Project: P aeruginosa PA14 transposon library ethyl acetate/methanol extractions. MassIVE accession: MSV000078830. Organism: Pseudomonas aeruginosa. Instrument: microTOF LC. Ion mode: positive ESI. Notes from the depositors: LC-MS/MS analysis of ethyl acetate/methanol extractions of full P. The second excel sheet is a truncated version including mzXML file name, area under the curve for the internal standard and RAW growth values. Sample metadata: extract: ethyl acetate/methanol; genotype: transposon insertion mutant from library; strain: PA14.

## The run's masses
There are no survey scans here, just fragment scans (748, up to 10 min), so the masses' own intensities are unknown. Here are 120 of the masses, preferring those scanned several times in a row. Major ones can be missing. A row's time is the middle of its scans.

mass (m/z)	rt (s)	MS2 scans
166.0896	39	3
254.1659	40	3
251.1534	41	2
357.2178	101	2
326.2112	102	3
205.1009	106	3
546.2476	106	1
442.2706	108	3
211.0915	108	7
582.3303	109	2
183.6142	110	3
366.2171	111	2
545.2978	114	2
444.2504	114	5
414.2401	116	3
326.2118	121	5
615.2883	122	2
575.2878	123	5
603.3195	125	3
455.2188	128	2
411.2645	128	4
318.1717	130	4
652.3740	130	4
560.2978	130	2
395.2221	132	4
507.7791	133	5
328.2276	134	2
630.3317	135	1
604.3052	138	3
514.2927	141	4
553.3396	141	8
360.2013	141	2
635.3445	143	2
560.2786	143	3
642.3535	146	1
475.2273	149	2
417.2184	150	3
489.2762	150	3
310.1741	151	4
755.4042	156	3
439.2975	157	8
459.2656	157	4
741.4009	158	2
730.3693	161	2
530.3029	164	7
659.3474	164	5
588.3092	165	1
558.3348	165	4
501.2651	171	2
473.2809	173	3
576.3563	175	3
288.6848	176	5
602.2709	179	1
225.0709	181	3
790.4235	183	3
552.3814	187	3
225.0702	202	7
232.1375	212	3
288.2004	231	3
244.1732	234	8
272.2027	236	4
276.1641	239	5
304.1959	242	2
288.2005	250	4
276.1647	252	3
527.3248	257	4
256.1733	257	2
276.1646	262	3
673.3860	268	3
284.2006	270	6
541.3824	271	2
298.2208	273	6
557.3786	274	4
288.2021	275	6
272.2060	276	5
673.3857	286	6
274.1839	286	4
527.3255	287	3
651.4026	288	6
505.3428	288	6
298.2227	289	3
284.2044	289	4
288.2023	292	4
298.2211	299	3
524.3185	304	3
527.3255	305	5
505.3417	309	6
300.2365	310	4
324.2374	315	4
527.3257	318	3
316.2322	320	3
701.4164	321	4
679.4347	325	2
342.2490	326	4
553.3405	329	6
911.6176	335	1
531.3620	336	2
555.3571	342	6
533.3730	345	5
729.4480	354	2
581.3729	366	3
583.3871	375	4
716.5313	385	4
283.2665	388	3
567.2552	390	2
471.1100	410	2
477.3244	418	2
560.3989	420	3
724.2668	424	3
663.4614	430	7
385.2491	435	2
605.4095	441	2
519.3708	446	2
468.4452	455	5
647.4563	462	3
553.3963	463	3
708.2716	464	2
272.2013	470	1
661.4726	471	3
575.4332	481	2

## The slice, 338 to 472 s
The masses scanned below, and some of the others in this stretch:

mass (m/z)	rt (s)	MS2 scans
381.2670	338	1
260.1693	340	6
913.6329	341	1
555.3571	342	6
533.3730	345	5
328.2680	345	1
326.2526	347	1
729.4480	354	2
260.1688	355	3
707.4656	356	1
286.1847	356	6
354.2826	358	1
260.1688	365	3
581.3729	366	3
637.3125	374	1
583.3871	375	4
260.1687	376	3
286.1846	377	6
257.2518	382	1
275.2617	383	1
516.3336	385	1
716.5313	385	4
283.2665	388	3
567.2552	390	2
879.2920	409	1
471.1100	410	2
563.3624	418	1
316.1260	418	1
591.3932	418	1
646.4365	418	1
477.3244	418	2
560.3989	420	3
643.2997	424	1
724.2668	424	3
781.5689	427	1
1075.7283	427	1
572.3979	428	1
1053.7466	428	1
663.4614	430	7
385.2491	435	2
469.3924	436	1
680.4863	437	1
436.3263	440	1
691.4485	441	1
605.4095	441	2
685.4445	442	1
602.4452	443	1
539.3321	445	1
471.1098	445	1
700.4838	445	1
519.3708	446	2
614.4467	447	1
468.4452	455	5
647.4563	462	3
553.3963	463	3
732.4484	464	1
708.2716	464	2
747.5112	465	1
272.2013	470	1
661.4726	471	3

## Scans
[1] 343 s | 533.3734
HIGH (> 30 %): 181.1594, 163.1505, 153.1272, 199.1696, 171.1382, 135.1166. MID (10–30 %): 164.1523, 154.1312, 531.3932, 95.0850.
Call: [M+H]+ of C28H52O9; a weak lead is CCCCCCCCCC(CC(=O)OC(CCCCCCC)CC(=O)O)OC1OC(C)C(O)C(O)C1O or something close to it. Confidence 0.52. Class: Fatty Acyls.
Ranked candidates for C28H52O9 [M+H]+: CCCCCCCCCC(CC(=O)OC(CCCCCCC)CC(=O)O)OC1OC(C)C(O)C(O)C1O: 0.26; CCCCCCCCCC(CC(=O)O)OC(=O)CC(CCCCCCC)OC1OC(C)C(O)C(O)C1O: 0.18; not listed: 0.56
Peaks: 199.1696 C12H23O2+; 181.1594 C12H21O+; 171.1382 C10H19O2+; 153.1272 C10H17O+; 135.1166 C10H15+; 95.0850 C7H11+

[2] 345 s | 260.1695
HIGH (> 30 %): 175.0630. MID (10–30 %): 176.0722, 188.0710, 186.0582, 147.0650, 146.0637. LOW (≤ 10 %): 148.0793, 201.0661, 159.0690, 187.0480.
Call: Probably not a sample metabolite as such: calcium adduct ion, CaC15H26N+. This scan alone may not settle the call. Confidence 0.66.

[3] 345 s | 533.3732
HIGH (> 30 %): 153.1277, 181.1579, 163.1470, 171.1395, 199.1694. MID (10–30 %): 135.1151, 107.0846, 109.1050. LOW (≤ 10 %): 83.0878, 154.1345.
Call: [M+H]+ of C28H52O9; a weak lead is CCCCCCCCCC(CC(=O)OC(CCCCCCC)CC(=O)O)OC1OC(C)C(O)C(O)C1O or something close to it. Confidence 0.52.
Ranked candidates for C28H52O9 [M+H]+: CCCCCCCCCC(CC(=O)OC(CCCCCCC)CC(=O)O)OC1OC(C)C(O)C(O)C1O: 0.26; CCCCCCCCCC(CC(=O)O)OC(=O)CC(CCCCCCC)OC1OC(C)C(O)C(O)C1O: 0.18; not listed: 0.56
Peaks: 199.1694 C12H23O2+; 181.1579 C12H21O+; 171.1395 C10H19O2+; 163.1470 C12H19+; 153.1277 C10H17O+; 135.1151 C10H15+; 107.0846 C8H11+

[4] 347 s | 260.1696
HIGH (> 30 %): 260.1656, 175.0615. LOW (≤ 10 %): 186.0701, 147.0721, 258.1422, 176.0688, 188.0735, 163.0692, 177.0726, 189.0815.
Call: Probably not a sample metabolite as such: calcium adduct ion, CaC15H26N+. This scan alone may not settle the call. Confidence 0.69.

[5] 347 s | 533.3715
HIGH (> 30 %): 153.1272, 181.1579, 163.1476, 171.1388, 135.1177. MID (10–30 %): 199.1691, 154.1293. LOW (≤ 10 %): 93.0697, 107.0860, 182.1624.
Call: C28H53O9+; most likely C28H52O9 as [M+H]+. No structure assigned. Confidence 0.98. Class: Fatty Acyls.
Peaks: 199.1691 C12H23O2+; 181.1579 C12H21O+; 171.1388 C10H19O2+; 163.1476 C12H19+; 153.1272 C10H17O+; 135.1177 C10H15+; 107.0860 C8H11+; 93.0697 C7H9+

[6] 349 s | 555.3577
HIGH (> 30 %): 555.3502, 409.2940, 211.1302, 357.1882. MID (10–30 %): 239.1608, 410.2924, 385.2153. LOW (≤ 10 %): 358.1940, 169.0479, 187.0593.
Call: Appears at about the same time as scan 1, and together they fit one molecule, C28H52O9, as [M+H]+ there and [M+Na]+ here. Without that clue: [M+Na]+ of C28H52O9; a weak lead is CCCCCCCCCC(CC(=O)O)OC(=O)CC(CCCCCCC)OC1OC(C)C(O)C(O)C1O or something close to it. Confidence 0.52. Class: Fatty Acyls.
Ranked candidates for C28H52O9 [M+Na]+: CCCCCCCCCC(CC(=O)O)OC(=O)CC(CCCCCCC)OC1OC(C)C(O)C(O)C1O: 0.40; CCCCCCCCCC(CC(=O)OC(CCCCCCC)CC(=O)O)OC1OC(C)C(O)C(O)C1O: 0.15; not listed: 0.45
Peaks: 555.3502 C28H52NaO9+ (precursor); 385.2153 C18H34NaO7+ (C10H18O2 lost); 239.1608 C12H24NaO3+; 211.1302 C10H20NaO3+

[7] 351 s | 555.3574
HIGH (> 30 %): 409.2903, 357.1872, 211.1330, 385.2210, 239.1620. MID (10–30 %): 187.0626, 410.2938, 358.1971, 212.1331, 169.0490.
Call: Elutes with scan 1, and together they fit one molecule, C28H52O9, as [M+H]+ there and [M+Na]+ here. From this scan alone: [M+Na]+ of C28H52O9; a weak lead is CCCCCCCCCC(CC(=O)O)OC(=O)CC(CCCCCCC)OC1OC(C)C(O)C(O)C1O or something close to it. Confidence 0.51.
Ranked candidates for C28H52O9 [M+Na]+: CCCCCCCCCC(CC(=O)O)OC(=O)CC(CCCCCCC)OC1OC(C)C(O)C(O)C1O: 0.41; CCCCCCCCCC(CC(=O)OC(CCCCCCC)CC(=O)O)OC1OC(C)C(O)C(O)C1O: 0.14; not listed: 0.45
Peaks: 409.2903 C22H42NaO5+ (C6H10O4 lost); 211.1330 C12H19O3+

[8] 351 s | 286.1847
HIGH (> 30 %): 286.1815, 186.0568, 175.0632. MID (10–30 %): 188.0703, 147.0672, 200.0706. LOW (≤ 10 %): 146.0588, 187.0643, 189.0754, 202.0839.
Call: Probably not a sample metabolite as such: calcium adduct ion, CaC15H29NNa+. Confidence 0.79.

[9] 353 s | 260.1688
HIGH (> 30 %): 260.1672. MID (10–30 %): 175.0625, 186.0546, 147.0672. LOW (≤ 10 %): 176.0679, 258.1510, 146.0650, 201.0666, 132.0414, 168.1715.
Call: Probably not a sample metabolite as such: calcium adduct ion, CaC15H26N+. This scan alone may not settle the call. Confidence 0.66.

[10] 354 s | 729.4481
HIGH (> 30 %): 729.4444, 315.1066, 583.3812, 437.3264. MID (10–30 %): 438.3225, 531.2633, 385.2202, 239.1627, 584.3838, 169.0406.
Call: C36H66NaO13+; most likely C36H66O13 as [M+Na]+. No structure assigned. This scan alone may not settle the call. Confidence 0.81.
Ranked candidates for C36H66O13 [M+Na]+: CCCCCCCCCC(CC(=O)O)OC(=O)CC(CCCCCCCCC)OC1OC(C)C(O)C(O)C1OC1OC(C)C(O)C(O)C1O: 0.35; not listed: 0.65
Peaks: 729.4444 C36H66NaO13+ (precursor); 583.3812 C30H56NaO9+ (C6H10O4 lost)

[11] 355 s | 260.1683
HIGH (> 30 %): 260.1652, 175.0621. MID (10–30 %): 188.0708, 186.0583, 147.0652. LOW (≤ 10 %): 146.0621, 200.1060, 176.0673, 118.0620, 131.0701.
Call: C16H22NO2+; most likely C16H21NO2 as [M+H]+. No structure assigned. Confidence 0.74.
Ranked candidates for C16H21NO2 [M+H]+: 2-heptyl-3-hydroxy-4(1H)-Quinolone, CCCCCCCc1nc2ccccc2c(O)c1O: 0.24; not listed: 0.76
Peaks: 260.1652 C16H22NO2+ (precursor); 200.1060 C13H14NO+ (C3H8O lost); 188.0708 C11H10NO2+ (C5H12 lost)

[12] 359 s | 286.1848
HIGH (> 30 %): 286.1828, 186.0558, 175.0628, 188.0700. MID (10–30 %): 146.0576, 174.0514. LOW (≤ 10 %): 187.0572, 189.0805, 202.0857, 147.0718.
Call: Probably not a sample metabolite as such: calcium adduct ion, CaC15H29NNa+. Confidence 0.79.

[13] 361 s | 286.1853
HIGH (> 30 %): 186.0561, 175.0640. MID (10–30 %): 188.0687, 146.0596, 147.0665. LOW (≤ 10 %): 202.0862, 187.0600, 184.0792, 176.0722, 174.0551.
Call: Probably not a sample metabolite as such: calcium adduct ion, CaC15H29NNa+. Confidence 0.79.

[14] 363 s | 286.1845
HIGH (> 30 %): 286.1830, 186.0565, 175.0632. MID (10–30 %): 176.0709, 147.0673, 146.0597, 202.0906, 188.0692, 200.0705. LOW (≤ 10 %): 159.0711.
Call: Probably not a sample metabolite as such: calcium adduct ion, CaC15H29NNa+. Confidence 0.79.

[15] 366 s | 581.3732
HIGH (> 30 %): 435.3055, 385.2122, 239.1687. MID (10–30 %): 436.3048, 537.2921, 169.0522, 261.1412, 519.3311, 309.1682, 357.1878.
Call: Best ion formula, uncertain: C30H54NaO9+. This scan alone may not settle the call.

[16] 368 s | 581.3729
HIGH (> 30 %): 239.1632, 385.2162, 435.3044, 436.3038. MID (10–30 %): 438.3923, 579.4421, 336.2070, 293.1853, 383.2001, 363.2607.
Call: C30H54NaO9+; most likely C30H54O9 as [M+Na]+. No structure assigned. This scan alone may not settle the call. Confidence 0.87.
Ranked candidates for C30H54O9 [M+Na]+: CCCCCCCC=CC(CC(=O)O)OC(=O)CC(CCCCCCCCC)OC1OC(C)C(O)C(O)C1O (in silico): 0.11; CCCCCCC=CCCCC(CC(=O)OC(CCCCCCC)CC(=O)O)OC1OC(C)C(O)C(O)C1O: 0.04; not listed: 0.85
Peaks: 435.3044 C24H44NaO5+ (C6H10O4 lost); 385.2162 C18H34NaO7+ (C12H20O2 lost); 383.2001 C18H32NaO7+ (C12H22O2 lost)

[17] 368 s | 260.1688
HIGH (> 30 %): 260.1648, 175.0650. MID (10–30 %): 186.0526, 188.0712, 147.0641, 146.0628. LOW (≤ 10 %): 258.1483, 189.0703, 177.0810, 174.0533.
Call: C16H22NO2+; most likely C16H21NO2 as [M+H]+. No structure assigned.

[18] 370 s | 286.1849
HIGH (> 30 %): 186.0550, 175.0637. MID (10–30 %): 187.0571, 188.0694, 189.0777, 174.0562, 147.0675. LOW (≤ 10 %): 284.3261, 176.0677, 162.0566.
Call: Probably not a sample metabolite as such: calcium adduct ion, CaC15H29NNa+. Confidence 0.79.

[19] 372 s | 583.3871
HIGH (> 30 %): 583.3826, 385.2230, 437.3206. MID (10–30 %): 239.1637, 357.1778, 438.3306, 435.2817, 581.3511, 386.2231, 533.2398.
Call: C30H56NaO9+; most likely C30H56O9 as [M+Na]+. No structure assigned. This scan alone may not settle the call. Confidence 0.81.
Ranked candidates for C30H56O9 [M+Na]+: CCCCCCCCCC(CC(=O)O)OC(=O)CC(CCCCCCCCC)OC1OC(C)C(O)C(O)C1O: 0.40; not listed: 0.60
Peaks: 583.3826 C30H56NaO9+ (precursor); 437.3206 C24H46NaO5+ (C6H10O4 lost)

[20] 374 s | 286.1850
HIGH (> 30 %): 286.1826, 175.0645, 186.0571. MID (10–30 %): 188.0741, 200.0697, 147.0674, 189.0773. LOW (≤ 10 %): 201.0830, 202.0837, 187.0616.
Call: Probably not a sample metabolite as such: calcium adduct ion, CaC15H29NNa+. Confidence 0.79.

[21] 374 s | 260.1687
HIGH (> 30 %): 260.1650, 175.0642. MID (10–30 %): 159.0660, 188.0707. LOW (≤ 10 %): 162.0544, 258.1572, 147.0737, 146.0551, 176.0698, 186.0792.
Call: C16H22NO2+; most likely C16H21NO2 as [M+H]+. No structure assigned. Confidence 0.75.
Ranked candidates for C16H21NO2 [M+H]+: 2-heptyl-3-hydroxy-4(1H)-Quinolone, CCCCCCCc1nc2ccccc2c(O)c1O: 0.24; not listed: 0.76
Peaks: 260.1650 C16H22NO2+ (precursor); 188.0707 C11H10NO2+ (C5H12 lost); 162.0544 C9H8NO2+ (C7H14 lost)

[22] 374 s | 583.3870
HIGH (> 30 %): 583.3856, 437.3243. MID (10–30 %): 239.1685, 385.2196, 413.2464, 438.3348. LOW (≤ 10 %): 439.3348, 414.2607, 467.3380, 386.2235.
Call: C30H56NaO9+; most likely C30H56O9 as [M+Na]+. No structure assigned. This scan alone may not settle the call. Confidence 0.80.
Ranked candidates for C30H56O9 [M+Na]+: CCCCCCCCCC(CC(=O)O)OC(=O)CC(CCCCCCCCC)OC1OC(C)C(O)C(O)C1O: 0.36; not listed: 0.64
Peaks: 583.3856 C30H56NaO9+ (precursor); 439.3348 C24H48NaO5+ (C6H8O4 lost); 437.3243 C24H46NaO5+ (C6H10O4 lost); 413.2464 C20H38NaO7+ (C10H18O2 lost)

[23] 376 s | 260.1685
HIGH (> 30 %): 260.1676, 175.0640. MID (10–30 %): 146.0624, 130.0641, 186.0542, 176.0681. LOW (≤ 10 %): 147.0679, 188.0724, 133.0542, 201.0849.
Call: C16H22NO2+; most likely C16H21NO2 as [M+H]+. No structure assigned. Confidence 0.73.
Ranked candidates for C16H21NO2 [M+H]+: 2-heptyl-3-hydroxy-4(1H)-Quinolone, CCCCCCCc1nc2ccccc2c(O)c1O: 0.24; not listed: 0.76
Peaks: 188.0724 C11H10NO2+ (C5H12 lost); 130.0641 C9H8N+ (C7H14O2 lost)

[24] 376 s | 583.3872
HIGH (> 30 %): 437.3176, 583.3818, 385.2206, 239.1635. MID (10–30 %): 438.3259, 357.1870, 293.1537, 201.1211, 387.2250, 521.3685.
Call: Best ion formula, uncertain: C30H56NaO9+. This scan alone may not settle the call.

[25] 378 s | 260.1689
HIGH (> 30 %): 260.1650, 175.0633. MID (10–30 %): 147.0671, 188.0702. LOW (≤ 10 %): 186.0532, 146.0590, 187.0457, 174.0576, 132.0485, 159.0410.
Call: C16H22NO2+; most likely C16H21NO2 as [M+H]+. No structure assigned. Confidence 0.75.
Ranked candidates for C16H21NO2 [M+H]+: 2-heptyl-3-hydroxy-4(1H)-Quinolone, CCCCCCCc1nc2ccccc2c(O)c1O: 0.24; not listed: 0.76
Peaks: 260.1650 C16H22NO2+ (precursor); 188.0702 C11H10NO2+ (C5H12 lost); 146.0590 C9H8NO+ (C7H14O lost)

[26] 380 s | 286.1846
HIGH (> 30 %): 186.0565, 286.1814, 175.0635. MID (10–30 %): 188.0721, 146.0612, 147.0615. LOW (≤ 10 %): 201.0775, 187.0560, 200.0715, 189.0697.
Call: Probably not a sample metabolite as such: calcium adduct ion, CaC15H29NNa+. Confidence 0.79.

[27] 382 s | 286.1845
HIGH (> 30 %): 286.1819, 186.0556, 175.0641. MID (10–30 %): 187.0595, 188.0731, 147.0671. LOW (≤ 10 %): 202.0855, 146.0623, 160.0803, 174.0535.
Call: Probably not a sample metabolite as such: calcium adduct ion, CaC15H29NNa+. Confidence 0.79.

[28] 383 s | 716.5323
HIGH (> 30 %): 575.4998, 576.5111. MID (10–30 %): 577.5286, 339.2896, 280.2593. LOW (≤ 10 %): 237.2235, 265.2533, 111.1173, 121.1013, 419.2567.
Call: Best ion formula, uncertain: C39H75NO8P+. This scan alone may not settle the call. Confidence 0.86.
Peaks: 576.5111 C33H71NO4P+ (C6H4O4 lost); 575.4998 C37H67O4+ (C2H8NO4P lost); 419.2567 C21H40O6P+; 339.2896 C21H39O3+; 265.2533 C18H33O+; 237.2235 C16H29O+; 121.1013 C9H13+; 111.1173 C8H15+

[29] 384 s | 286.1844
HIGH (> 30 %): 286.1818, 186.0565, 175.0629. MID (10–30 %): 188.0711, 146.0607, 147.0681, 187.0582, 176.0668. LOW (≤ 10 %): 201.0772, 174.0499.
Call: Probably not a sample metabolite as such: calcium adduct ion, CaC15H29NNa+. Confidence 0.79.

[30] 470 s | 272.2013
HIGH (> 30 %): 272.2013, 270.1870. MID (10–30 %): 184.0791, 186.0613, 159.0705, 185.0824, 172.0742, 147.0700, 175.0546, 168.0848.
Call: The ion is C18H26NO+.

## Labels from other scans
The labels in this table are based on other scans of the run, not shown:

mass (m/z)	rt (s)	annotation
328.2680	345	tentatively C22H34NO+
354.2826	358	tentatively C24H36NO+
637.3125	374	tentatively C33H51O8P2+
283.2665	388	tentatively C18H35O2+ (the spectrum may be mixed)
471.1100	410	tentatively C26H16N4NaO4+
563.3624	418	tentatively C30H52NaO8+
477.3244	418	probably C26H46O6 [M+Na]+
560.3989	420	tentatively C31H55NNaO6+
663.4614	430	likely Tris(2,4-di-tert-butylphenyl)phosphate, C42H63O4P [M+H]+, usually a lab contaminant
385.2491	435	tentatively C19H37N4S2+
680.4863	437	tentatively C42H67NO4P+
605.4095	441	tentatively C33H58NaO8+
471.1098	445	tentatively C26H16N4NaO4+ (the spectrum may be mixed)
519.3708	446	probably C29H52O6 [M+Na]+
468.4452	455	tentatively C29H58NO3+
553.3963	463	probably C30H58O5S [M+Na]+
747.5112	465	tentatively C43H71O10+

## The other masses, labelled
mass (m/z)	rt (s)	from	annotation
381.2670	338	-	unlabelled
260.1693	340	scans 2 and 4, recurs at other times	probably a calcium adduct ion (perhaps background, or a peak's tail)
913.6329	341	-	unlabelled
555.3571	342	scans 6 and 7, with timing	tentatively CCCCCCCCCC(CC(=O)O)OC(=O)CC(CCCCCCC)OC1OC(C)C(O)C(O)C1O or an isomer, C28H52O9 [M+Na]+, though it may just be [M+Na]+ of the molecule that gives 533.3730 (C28H52O9)
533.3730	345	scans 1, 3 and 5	tentatively CCCCCCCCCC(CC(=O)OC(CCCCCCC)CC(=O)O)OC1OC(C)C(O)C(O)C1O or an isomer, C28H52O9 [M+H]+
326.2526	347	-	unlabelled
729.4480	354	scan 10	probably C36H66O13 [M+Na]+
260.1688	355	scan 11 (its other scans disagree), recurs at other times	probably C16H21NO2 [M+H]+ (perhaps background, or a peak's tail)
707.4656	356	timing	probably [M+H]+ of the molecule that gives 729.4480 (C36H66O13)
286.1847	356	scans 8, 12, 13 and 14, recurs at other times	probably a calcium adduct ion (perhaps background, or a peak's tail)
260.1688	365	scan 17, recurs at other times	probably C16H21NO2 [M+H]+ (perhaps background, or a peak's tail)
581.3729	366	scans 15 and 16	probably C30H54O9 [M+Na]+
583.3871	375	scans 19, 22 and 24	probably C30H56O9 [M+Na]+
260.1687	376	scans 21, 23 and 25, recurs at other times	probably C16H21NO2 [M+H]+ (perhaps background, or a peak's tail)
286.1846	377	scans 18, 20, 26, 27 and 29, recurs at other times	probably a calcium adduct ion (perhaps background, or a peak's tail)
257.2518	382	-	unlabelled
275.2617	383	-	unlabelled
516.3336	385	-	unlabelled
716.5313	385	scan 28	tentatively C39H75NO8P+
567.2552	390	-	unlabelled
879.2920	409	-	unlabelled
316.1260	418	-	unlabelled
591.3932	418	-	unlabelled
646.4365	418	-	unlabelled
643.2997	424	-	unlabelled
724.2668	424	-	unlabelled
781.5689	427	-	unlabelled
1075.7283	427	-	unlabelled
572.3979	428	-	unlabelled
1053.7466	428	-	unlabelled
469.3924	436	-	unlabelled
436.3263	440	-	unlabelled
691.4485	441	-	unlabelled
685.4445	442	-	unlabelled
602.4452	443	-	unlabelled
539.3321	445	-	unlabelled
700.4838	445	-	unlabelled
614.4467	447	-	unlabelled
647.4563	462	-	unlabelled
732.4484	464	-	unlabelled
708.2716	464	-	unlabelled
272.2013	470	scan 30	probably C18H26NO+
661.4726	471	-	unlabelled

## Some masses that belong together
- At 354 s, 2 masses probably come from one molecule, C36H66O13: 729.4480 [M+Na]+ and 707.4656 [M+H]+.